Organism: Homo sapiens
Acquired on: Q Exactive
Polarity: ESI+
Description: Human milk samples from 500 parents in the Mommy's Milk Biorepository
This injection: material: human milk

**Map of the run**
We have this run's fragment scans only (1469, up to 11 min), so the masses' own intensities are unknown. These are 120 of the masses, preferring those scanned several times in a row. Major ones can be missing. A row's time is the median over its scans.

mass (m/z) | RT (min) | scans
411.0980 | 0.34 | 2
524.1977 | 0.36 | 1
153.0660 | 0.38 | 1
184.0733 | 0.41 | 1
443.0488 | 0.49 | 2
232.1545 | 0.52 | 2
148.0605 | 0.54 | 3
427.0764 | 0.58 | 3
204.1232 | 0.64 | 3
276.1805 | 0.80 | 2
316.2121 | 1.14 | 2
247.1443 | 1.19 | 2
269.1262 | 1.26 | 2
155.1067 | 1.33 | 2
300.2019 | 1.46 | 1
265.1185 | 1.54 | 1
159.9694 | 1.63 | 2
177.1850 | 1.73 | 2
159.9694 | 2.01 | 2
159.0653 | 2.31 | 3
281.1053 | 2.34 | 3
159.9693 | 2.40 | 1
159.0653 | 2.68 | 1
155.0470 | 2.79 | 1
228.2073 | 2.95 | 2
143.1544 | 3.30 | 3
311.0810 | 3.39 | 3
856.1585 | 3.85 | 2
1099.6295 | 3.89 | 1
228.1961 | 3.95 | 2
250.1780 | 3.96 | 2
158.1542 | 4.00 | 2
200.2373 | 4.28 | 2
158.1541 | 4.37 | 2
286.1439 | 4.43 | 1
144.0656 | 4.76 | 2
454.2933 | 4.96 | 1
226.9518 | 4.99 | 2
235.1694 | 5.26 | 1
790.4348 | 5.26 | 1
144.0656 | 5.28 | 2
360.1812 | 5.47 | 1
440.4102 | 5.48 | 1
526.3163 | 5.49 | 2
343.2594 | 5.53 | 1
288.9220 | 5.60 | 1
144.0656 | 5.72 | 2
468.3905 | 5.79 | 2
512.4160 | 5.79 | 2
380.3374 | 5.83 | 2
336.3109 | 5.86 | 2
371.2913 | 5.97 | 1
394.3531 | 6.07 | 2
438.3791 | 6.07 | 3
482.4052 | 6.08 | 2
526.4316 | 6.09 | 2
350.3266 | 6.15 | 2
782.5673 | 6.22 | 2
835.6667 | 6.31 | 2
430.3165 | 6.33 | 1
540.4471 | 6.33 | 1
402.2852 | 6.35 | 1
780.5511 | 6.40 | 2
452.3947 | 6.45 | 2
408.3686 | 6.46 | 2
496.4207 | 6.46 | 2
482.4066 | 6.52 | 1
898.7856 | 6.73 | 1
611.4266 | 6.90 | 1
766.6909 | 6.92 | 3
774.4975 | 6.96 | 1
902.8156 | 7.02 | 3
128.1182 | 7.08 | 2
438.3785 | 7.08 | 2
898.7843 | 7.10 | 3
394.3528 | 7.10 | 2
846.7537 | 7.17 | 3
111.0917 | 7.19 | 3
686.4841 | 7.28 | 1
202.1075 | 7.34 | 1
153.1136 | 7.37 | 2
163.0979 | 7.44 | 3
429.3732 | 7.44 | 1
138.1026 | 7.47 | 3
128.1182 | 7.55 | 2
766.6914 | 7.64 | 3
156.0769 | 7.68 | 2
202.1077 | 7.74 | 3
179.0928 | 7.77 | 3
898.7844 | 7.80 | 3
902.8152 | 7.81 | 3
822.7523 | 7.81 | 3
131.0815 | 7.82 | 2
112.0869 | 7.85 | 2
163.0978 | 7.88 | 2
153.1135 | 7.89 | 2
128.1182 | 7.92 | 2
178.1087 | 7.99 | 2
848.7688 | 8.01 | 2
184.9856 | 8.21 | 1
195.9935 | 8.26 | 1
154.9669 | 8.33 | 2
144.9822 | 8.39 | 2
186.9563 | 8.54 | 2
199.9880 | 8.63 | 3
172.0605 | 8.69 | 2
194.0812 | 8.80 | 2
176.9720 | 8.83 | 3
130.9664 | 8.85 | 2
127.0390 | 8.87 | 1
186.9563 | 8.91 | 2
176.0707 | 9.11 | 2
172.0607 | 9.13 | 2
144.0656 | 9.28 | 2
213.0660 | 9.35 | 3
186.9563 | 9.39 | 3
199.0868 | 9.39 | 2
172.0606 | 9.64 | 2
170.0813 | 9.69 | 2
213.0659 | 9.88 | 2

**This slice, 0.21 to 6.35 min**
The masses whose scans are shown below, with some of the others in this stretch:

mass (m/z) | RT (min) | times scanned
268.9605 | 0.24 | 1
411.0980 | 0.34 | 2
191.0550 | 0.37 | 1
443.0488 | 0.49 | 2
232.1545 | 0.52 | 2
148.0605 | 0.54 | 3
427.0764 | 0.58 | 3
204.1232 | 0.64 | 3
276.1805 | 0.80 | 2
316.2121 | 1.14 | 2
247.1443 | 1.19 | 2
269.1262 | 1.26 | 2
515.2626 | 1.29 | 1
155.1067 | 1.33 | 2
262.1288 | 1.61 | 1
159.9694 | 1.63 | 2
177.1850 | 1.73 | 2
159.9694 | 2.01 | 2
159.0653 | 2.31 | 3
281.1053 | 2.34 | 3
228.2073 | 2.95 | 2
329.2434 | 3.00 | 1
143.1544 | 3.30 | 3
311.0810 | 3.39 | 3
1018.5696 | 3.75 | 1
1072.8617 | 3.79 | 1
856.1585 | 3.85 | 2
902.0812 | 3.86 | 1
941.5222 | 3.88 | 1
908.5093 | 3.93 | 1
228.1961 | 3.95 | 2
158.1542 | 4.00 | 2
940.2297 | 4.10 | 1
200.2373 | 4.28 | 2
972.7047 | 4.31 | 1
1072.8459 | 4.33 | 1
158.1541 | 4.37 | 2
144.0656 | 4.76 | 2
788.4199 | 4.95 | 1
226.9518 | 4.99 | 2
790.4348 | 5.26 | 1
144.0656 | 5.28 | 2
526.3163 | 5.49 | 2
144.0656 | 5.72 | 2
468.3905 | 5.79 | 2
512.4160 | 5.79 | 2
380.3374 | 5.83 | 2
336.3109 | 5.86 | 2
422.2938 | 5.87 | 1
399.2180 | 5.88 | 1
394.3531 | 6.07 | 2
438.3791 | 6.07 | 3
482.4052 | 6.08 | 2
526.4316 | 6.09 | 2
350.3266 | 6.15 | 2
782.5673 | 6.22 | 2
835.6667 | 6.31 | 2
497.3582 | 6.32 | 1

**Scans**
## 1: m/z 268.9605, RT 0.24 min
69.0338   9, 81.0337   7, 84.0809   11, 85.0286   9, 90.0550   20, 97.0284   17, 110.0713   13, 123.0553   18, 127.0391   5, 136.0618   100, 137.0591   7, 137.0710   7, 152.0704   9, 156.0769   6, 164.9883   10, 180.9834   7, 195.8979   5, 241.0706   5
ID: Low-mass fragments fit 85.0286 C4H5O2+. No confident formula. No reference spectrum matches.

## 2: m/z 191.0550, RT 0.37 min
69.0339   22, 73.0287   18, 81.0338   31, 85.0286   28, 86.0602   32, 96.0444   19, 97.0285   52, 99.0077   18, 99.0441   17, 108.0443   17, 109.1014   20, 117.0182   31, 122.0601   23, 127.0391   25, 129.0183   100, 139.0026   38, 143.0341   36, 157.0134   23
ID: Likely formula C7H10O6 ([M+H]+, ion C7H11O6+). Estimated probability 0.70.
Peak formulas, by exact mass:
  69.0339 C4H5O+ (loss of C3H6O5)
  73.0287 C3H5O2+ (loss of C4H6O4)
  81.0338 C5H5O+ (loss of C2H6O5)
  85.0286 C4H5O2+ (loss of C3H6O4)
  97.0285 C5H5O2+ (loss of C2H6O4)
  99.0077 C4H3O3+ (loss of C3H8O3)
  99.0441 C5H7O2+ (loss of C2H4O4)
  117.0182 C4H5O4+ (loss of C3H6O2)
  127.0391 C6H7O3+ (loss of CH2O2 + H2O)
  129.0183 C5H5O4+ (loss of C2H6O2)
  143.0341 C6H7O4+ (loss of CH4O2)
  157.0134 C6H5O5+
Chance of each structure for C7H10O6 [M+H]+:
  2-O-methylascorbic acid, COC1=C(O)C(C(O)CO)OC1=O (0.07)
  5-[(1S)-1,2-dihydroxyethyl]-4-methoxyoxolane-2,3-dione, COC1C(=O)C(=O)OC1C(O)CO (0.06)
  CC1(C(O)CO)OC(=O)C(O)=C1O (0.04)
  something else (0.83)

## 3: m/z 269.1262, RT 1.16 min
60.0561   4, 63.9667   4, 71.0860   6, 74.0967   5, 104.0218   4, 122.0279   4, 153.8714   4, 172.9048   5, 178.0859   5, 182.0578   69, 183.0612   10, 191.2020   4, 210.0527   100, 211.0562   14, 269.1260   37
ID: Likely Hypaphorine, C[N+](C)(C)C(Cc1c[nH]c2ccccc12)C(=O)O (C14H18N2O2, [M+Na]+). Estimated probability 0.80.
Peak formulas, by exact mass:
  71.0860 C5H11+ (loss of C9H7N2NaO2)
  74.0967 C4H12N+ (loss of C10H6NNaO2)
  178.0859 C10H12NO2+ (loss of C4H6NNa)
  182.0578 C10H9NNaO+ (loss of C4H9NO)
  210.0527 C11H9NNaO2+ (loss of C3H9N)
  269.1260 C14H18N2NaO2+ (precursor)
Chance of each structure:
  Hypaphorine, C[N+](C)(C)C(Cc1c[nH]c2ccccc12)C(=O)O as [M+Na]+ (0.80)
  3-(1H-indol-3-yl)-2-(propylamino)propanoic acid, CCCNC(Cc1c[nH]c2ccccc12)C(=O)O as [M+Na]+ (0.07)
  something else (0.13)

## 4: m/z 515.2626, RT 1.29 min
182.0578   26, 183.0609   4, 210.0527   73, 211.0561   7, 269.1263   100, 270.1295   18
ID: Comes out with scan 3, and together they fit one molecule, C14H18N2O2, as [M+Na]+ there and [2M+Na]+ here. The ion is then C28H36N4NaO4+.
Peak formulas, by exact mass:
  182.0578 C10H9NNaO+
  210.0527 C11H9NNaO2+
  269.1263 C14H18N2NaO2+

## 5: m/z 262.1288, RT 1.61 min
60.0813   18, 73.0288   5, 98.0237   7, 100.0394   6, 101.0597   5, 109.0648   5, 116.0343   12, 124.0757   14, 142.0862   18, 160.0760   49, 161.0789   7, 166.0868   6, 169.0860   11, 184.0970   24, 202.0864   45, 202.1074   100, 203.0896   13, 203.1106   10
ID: Likely formula C11H19NO6 ([M+H]+, ion C11H20NO6+). Estimated probability 0.77.
Peak formulas, by exact mass:
  60.0813 C3H10N+
  73.0288 C3H5O2+ (loss of C8H15NO4)
  98.0237 C4H4NO2+ (loss of C7H16O4)
  100.0394 C4H6NO2+ (loss of C7H14O4)
  101.0597 C5H9O2+ (loss of C6H11NO4)
  109.0648 C7H9O+ (loss of C4H11NO5)
  116.0343 C4H6NO3+ (loss of C7H14O3)
  124.0757 C7H10NO+ (loss of C4H10O5)
  142.0862 C7H12NO2+ (loss of C4H8O4)
  160.0760 C10H10NO+
  166.0868 C9H12NO2+
  169.0860 C9H13O3+ (loss of C2H7NO3)
  184.0970 C9H14NO3+ (loss of C2H6O3)
  202.1074 C9H16NO4+ (loss of C2H4O2)

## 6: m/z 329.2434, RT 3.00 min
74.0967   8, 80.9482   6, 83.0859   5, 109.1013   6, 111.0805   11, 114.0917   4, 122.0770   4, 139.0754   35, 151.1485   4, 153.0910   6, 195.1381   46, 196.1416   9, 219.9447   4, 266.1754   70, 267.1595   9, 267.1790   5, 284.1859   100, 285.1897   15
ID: Mass differences fit C2H7N to 284.1859. Low-mass fragments fit 139.0754 C8H11O2+, 111.0805 C7H11O+, 109.1013 C8H13+, 83.0859 C6H11+, 74.0967 C4H12N+. Formula candidates: C17H33N2O4+ 0.37. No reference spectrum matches.

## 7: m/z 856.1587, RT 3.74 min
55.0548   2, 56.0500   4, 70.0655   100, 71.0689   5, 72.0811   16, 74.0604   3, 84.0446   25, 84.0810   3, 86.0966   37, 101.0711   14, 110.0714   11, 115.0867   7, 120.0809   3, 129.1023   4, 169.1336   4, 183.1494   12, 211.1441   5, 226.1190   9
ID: Low-mass fragments fit 115.0867 C5H11N2O+, 110.0714 C5H8N3+, 101.0711 C4H9N2O+, 86.0966 C5H12N+, 84.0446 C4H6NO+, 72.0811 C4H10N+, 70.0655 C4H8N+. Possible markers: 86.0966 (leucine or isoleucine immonium), 84.0446 (glutamate or glutamine fragment), 70.0655 (proline immonium). No confident formula. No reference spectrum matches.

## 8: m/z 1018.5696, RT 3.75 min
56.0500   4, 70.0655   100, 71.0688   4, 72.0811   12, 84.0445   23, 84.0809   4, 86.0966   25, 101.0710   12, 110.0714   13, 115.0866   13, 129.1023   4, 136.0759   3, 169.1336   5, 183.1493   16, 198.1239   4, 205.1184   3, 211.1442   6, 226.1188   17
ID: Low-mass fragments fit 169.1336 C9H17N2O+, 115.0866 C5H11N2O+, 110.0714 C5H8N3+, 101.0710 C4H9N2O+, 86.0966 C5H12N+, 84.0445 C4H6NO+, 72.0811 C4H10N+, 70.0655 C4H8N+. Possible markers: 86.0966 (leucine or isoleucine immonium), 84.0445 (glutamate or glutamine fragment), 70.0655 (proline immonium). No confident formula. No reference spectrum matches.

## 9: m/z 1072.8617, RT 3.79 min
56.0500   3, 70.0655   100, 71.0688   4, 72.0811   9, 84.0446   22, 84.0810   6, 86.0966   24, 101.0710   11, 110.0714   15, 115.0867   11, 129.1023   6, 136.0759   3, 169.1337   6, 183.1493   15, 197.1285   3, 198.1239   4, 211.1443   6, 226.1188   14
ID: Low-mass fragments fit 169.1337 C9H17N2O+, 129.1023 C6H13N2O+, 115.0867 C5H11N2O+, 110.0714 C5H8N3+, 101.0710 C4H9N2O+, 86.0966 C5H12N+, 84.0810 C5H10N+, 84.0446 C4H6NO+, 72.0811 C4H10N+, 70.0655 C4H8N+. Possible markers: 110.0714 (histidine immonium), 86.0966 (leucine or isoleucine immonium), 84.0446 (glutamate or glutamine fragment). No confident formula. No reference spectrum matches.

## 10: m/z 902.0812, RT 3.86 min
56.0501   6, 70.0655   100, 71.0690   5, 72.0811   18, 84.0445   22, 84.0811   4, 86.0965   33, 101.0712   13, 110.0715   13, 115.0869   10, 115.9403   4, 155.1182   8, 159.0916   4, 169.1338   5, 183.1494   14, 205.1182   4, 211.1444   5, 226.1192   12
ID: Low-mass fragments fit 169.1338 C9H17N2O+, 155.1182 C8H15N2O+, 115.0869 C5H11N2O+, 110.0715 C5H8N3+, 101.0712 C4H9N2O+, 86.0965 C5H12N+, 84.0445 C4H6NO+, 72.0811 C4H10N+, 70.0655 C4H8N+. Possible markers: 86.0965 (leucine or isoleucine immonium), 84.0445 (glutamate or glutamine fragment), 70.0655 (proline immonium). No confident formula. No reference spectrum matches.

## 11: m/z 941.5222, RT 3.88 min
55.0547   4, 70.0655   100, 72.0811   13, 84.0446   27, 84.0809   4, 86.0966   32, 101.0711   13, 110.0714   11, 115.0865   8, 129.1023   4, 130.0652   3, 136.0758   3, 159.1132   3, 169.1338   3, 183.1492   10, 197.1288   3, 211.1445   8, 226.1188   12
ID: Low-mass fragments fit 115.0865 C5H11N2O+, 110.0714 C5H8N3+, 101.0711 C4H9N2O+, 86.0966 C5H12N+, 84.0446 C4H6NO+, 72.0811 C4H10N+, 70.0655 C4H8N+. Possible markers: 86.0966 (leucine or isoleucine immonium), 84.0446 (glutamate or glutamine fragment), 70.0655 (proline immonium). No confident formula. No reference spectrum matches.

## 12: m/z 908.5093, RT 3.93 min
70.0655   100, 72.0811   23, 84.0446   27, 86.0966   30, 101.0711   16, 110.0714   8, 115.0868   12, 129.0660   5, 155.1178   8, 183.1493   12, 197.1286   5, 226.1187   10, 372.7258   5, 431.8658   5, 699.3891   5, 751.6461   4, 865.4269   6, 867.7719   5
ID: Low-mass fragments fit 155.1178 C8H15N2O+, 115.0868 C5H11N2O+, 110.0714 C5H8N3+, 101.0711 C4H9N2O+, 86.0966 C5H12N+, 84.0446 C4H6NO+, 72.0811 C4H10N+, 70.0655 C4H8N+. Possible markers: 86.0966 (leucine or isoleucine immonium), 84.0446 (glutamate or glutamine fragment), 70.0655 (proline immonium). No confident formula. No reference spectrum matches.

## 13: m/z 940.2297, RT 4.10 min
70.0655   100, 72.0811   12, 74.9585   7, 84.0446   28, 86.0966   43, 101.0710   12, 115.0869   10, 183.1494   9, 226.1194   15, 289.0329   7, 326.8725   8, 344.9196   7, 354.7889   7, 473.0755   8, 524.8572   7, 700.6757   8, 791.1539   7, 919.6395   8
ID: Low-mass fragments fit 115.0869 C5H11N2O+, 101.0710 C4H9N2O+, 86.0966 C5H12N+, 84.0446 C4H6NO+, 72.0811 C4H10N+, 70.0655 C4H8N+. Possible markers: 86.0966 (leucine or isoleucine immonium), 84.0446 (glutamate or glutamine fragment), 70.0655 (proline immonium). No confident formula. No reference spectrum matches.

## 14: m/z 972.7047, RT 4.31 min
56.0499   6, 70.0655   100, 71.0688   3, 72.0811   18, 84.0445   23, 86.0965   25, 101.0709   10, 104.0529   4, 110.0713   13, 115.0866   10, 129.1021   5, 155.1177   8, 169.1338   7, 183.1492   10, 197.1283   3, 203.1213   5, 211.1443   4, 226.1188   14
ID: Low-mass fragments fit 169.1338 C9H17N2O+, 155.1177 C8H15N2O+, 115.0866 C5H11N2O+, 110.0713 C5H8N3+, 101.0709 C4H9N2O+, 86.0965 C5H12N+, 84.0445 C4H6NO+, 72.0811 C4H10N+, 70.0655 C4H8N+, 56.0499 C3H6N+. Possible markers: 86.0965 (leucine or isoleucine immonium), 84.0445 (glutamate or glutamine fragment), 70.0655 (proline immonium). No confident formula. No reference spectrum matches.

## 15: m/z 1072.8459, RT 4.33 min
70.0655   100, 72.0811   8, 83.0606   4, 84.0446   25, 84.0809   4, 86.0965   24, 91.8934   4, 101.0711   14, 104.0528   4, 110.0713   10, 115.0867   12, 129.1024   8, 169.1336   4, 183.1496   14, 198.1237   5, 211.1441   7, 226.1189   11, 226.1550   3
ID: Low-mass fragments fit 129.1024 C6H13N2O+, 115.0867 C5H11N2O+, 110.0713 C5H8N3+, 101.0711 C4H9N2O+, 86.0965 C5H12N+, 84.0446 C4H6NO+, 72.0811 C4H10N+, 70.0655 C4H8N+. Possible markers: 86.0965 (leucine or isoleucine immonium), 84.0446 (glutamate or glutamine fragment), 70.0655 (proline immonium). No confident formula. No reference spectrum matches.

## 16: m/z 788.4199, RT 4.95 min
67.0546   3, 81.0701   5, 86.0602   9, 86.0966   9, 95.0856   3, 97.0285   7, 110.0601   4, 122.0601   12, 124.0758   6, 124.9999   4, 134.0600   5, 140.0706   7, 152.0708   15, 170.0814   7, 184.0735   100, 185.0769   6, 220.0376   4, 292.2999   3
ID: Low-mass fragments fit 170.0814 C8H12NO3+, 152.0708 C8H10NO2+, 140.0706 C7H10NO2+, 124.0758 C7H10NO+, 122.0601 C7H8NO+, 97.0285 C5H5O2+, 86.0966 C5H12N+, 86.0602 C4H8NO+. No confident formula. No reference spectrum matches.

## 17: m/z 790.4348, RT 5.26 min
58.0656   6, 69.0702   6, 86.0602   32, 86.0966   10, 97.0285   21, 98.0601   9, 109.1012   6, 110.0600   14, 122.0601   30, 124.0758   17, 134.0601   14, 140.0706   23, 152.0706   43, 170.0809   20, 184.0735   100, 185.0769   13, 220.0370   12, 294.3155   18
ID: Low-mass fragments fit 170.0809 C8H12NO3+, 152.0706 C8H10NO2+, 140.0706 C7H10NO2+, 124.0758 C7H10NO+, 122.0601 C7H8NO+, 110.0600 C6H8NO+, 109.1012 C8H13+, 98.0601 C5H8NO+, 97.0285 C5H5O2+, 86.0966 C5H12N+, 86.0602 C4H8NO+, 69.0702 C5H9+, 58.0656 C3H8N+. No confident formula. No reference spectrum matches.

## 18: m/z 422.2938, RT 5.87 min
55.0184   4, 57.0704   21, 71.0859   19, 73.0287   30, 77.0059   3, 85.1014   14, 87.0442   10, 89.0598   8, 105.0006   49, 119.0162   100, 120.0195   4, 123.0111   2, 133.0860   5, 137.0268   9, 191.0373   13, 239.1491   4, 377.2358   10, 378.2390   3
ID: Likely formula C21H40O5S ([M+NH4]+, ion C21H44NO5S+). Estimated probability 0.86. Class: Carboxylic acids and derivatives.
Peak formulas, by exact mass:
  57.0704 C4H9+
  71.0859 C5H11+
  73.0287 C3H5O2+
  85.1014 C6H13+
  87.0442 C4H7O2+
  105.0006 C3H5O2S+
  119.0162 C4H7O2S+
  137.0268 C4H9O3S+
  191.0373 C7H11O4S+
  377.2358 C19H37O5S+ (loss of C2H7N)

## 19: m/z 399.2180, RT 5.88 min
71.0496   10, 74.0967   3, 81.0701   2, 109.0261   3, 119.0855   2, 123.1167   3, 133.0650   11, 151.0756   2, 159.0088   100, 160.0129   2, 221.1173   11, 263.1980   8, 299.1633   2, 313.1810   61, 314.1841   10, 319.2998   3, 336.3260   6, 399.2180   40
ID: Tentative composition C19H36NaO5S+. Estimated probability 0.71.
Peak formulas, by exact mass:
  71.0496 C4H7O+
  133.0650 C9H9O+
  159.0088 C4H8NaO3S+
  263.1980 C15H28NaO2+ (loss of C4H8O3S)
  313.1810 C15H30NaO3S+ (loss of C4H6O2)
  399.2180 C19H36NaO5S+ (precursor)

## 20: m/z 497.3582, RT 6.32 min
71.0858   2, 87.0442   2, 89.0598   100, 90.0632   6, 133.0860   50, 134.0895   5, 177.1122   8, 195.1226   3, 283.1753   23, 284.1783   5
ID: Low-mass fragments fit 133.0860 C6H13O3+, 89.0598 C4H9O2+. Possible markers: 133.0860 (polyethylene glycol unit), 89.0598 (polyethylene glycol unit). Formula candidates: C27H49N2O6+ 0.45. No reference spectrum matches.

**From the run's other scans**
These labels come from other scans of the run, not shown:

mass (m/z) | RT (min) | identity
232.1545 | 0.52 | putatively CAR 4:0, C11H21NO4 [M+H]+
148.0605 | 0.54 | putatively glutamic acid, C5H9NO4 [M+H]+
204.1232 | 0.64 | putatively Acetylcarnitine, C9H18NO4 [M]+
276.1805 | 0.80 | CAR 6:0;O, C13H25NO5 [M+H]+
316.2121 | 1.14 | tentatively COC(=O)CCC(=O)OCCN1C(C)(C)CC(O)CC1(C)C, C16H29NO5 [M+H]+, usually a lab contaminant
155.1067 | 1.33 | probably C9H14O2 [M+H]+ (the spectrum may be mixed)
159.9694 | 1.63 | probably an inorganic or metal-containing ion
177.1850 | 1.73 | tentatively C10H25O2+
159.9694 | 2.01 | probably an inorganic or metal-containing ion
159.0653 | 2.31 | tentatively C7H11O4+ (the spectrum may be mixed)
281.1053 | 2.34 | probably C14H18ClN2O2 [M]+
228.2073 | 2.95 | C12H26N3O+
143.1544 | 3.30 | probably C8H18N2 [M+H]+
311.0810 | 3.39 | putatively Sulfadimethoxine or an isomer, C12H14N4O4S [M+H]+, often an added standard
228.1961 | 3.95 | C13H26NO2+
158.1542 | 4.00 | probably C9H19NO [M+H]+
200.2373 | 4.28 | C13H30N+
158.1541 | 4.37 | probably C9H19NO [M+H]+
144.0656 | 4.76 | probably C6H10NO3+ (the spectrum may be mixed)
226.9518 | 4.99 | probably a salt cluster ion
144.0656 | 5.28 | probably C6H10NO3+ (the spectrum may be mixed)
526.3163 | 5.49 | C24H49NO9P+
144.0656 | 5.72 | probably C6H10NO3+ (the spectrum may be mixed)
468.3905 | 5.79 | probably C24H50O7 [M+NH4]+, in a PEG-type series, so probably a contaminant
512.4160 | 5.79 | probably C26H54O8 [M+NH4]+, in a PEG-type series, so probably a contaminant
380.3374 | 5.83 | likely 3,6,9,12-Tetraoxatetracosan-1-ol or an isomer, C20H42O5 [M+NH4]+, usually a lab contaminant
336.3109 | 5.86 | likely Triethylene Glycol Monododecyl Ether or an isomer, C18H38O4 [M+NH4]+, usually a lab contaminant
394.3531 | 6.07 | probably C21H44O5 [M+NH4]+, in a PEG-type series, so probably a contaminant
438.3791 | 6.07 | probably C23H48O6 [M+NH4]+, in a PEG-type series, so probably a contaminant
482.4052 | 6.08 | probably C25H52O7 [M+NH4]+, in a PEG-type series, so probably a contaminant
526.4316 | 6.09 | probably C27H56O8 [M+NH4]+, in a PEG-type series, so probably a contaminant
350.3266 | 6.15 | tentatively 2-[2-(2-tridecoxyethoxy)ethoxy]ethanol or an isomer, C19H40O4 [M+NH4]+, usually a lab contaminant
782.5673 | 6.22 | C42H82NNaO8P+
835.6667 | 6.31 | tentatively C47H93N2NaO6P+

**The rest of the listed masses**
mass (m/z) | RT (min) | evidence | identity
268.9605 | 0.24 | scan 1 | unassigned
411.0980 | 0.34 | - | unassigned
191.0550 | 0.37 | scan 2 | probably C7H10O6 [M+H]+
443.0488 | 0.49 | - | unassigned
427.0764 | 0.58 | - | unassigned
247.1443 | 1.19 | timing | probably [M+H]+ of the molecule that gives 269.1262 (likely Hypaphorine)
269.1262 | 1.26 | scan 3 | likely Hypaphorine, C14H18N2O2 [M+Na]+
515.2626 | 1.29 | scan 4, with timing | probably [2M+Na]+ of the molecule that gives 269.1262 (likely Hypaphorine)
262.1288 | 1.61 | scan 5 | probably C11H19NO6 [M+H]+
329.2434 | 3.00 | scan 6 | unassigned
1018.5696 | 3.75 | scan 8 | unassigned
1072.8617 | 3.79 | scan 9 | unassigned
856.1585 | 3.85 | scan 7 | unassigned
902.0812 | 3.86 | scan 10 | unassigned
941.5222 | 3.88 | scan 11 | unassigned
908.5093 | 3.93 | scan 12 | unassigned
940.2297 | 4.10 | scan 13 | unassigned
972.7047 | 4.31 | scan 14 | unassigned
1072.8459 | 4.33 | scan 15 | unassigned
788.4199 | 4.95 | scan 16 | unassigned
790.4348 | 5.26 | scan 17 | unassigned
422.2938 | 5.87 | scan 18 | probably C21H40O5S [M+NH4]+
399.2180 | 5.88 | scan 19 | tentatively C19H36NaO5S+
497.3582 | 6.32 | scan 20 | unassigned

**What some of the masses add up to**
- At 1.26 min, 3 masses probably come from one molecule, likely Hypaphorine (C14H18N2O2): 269.1262 [M+Na]+, 247.1443 [M+H]+ and 515.2626 [2M+Na]+.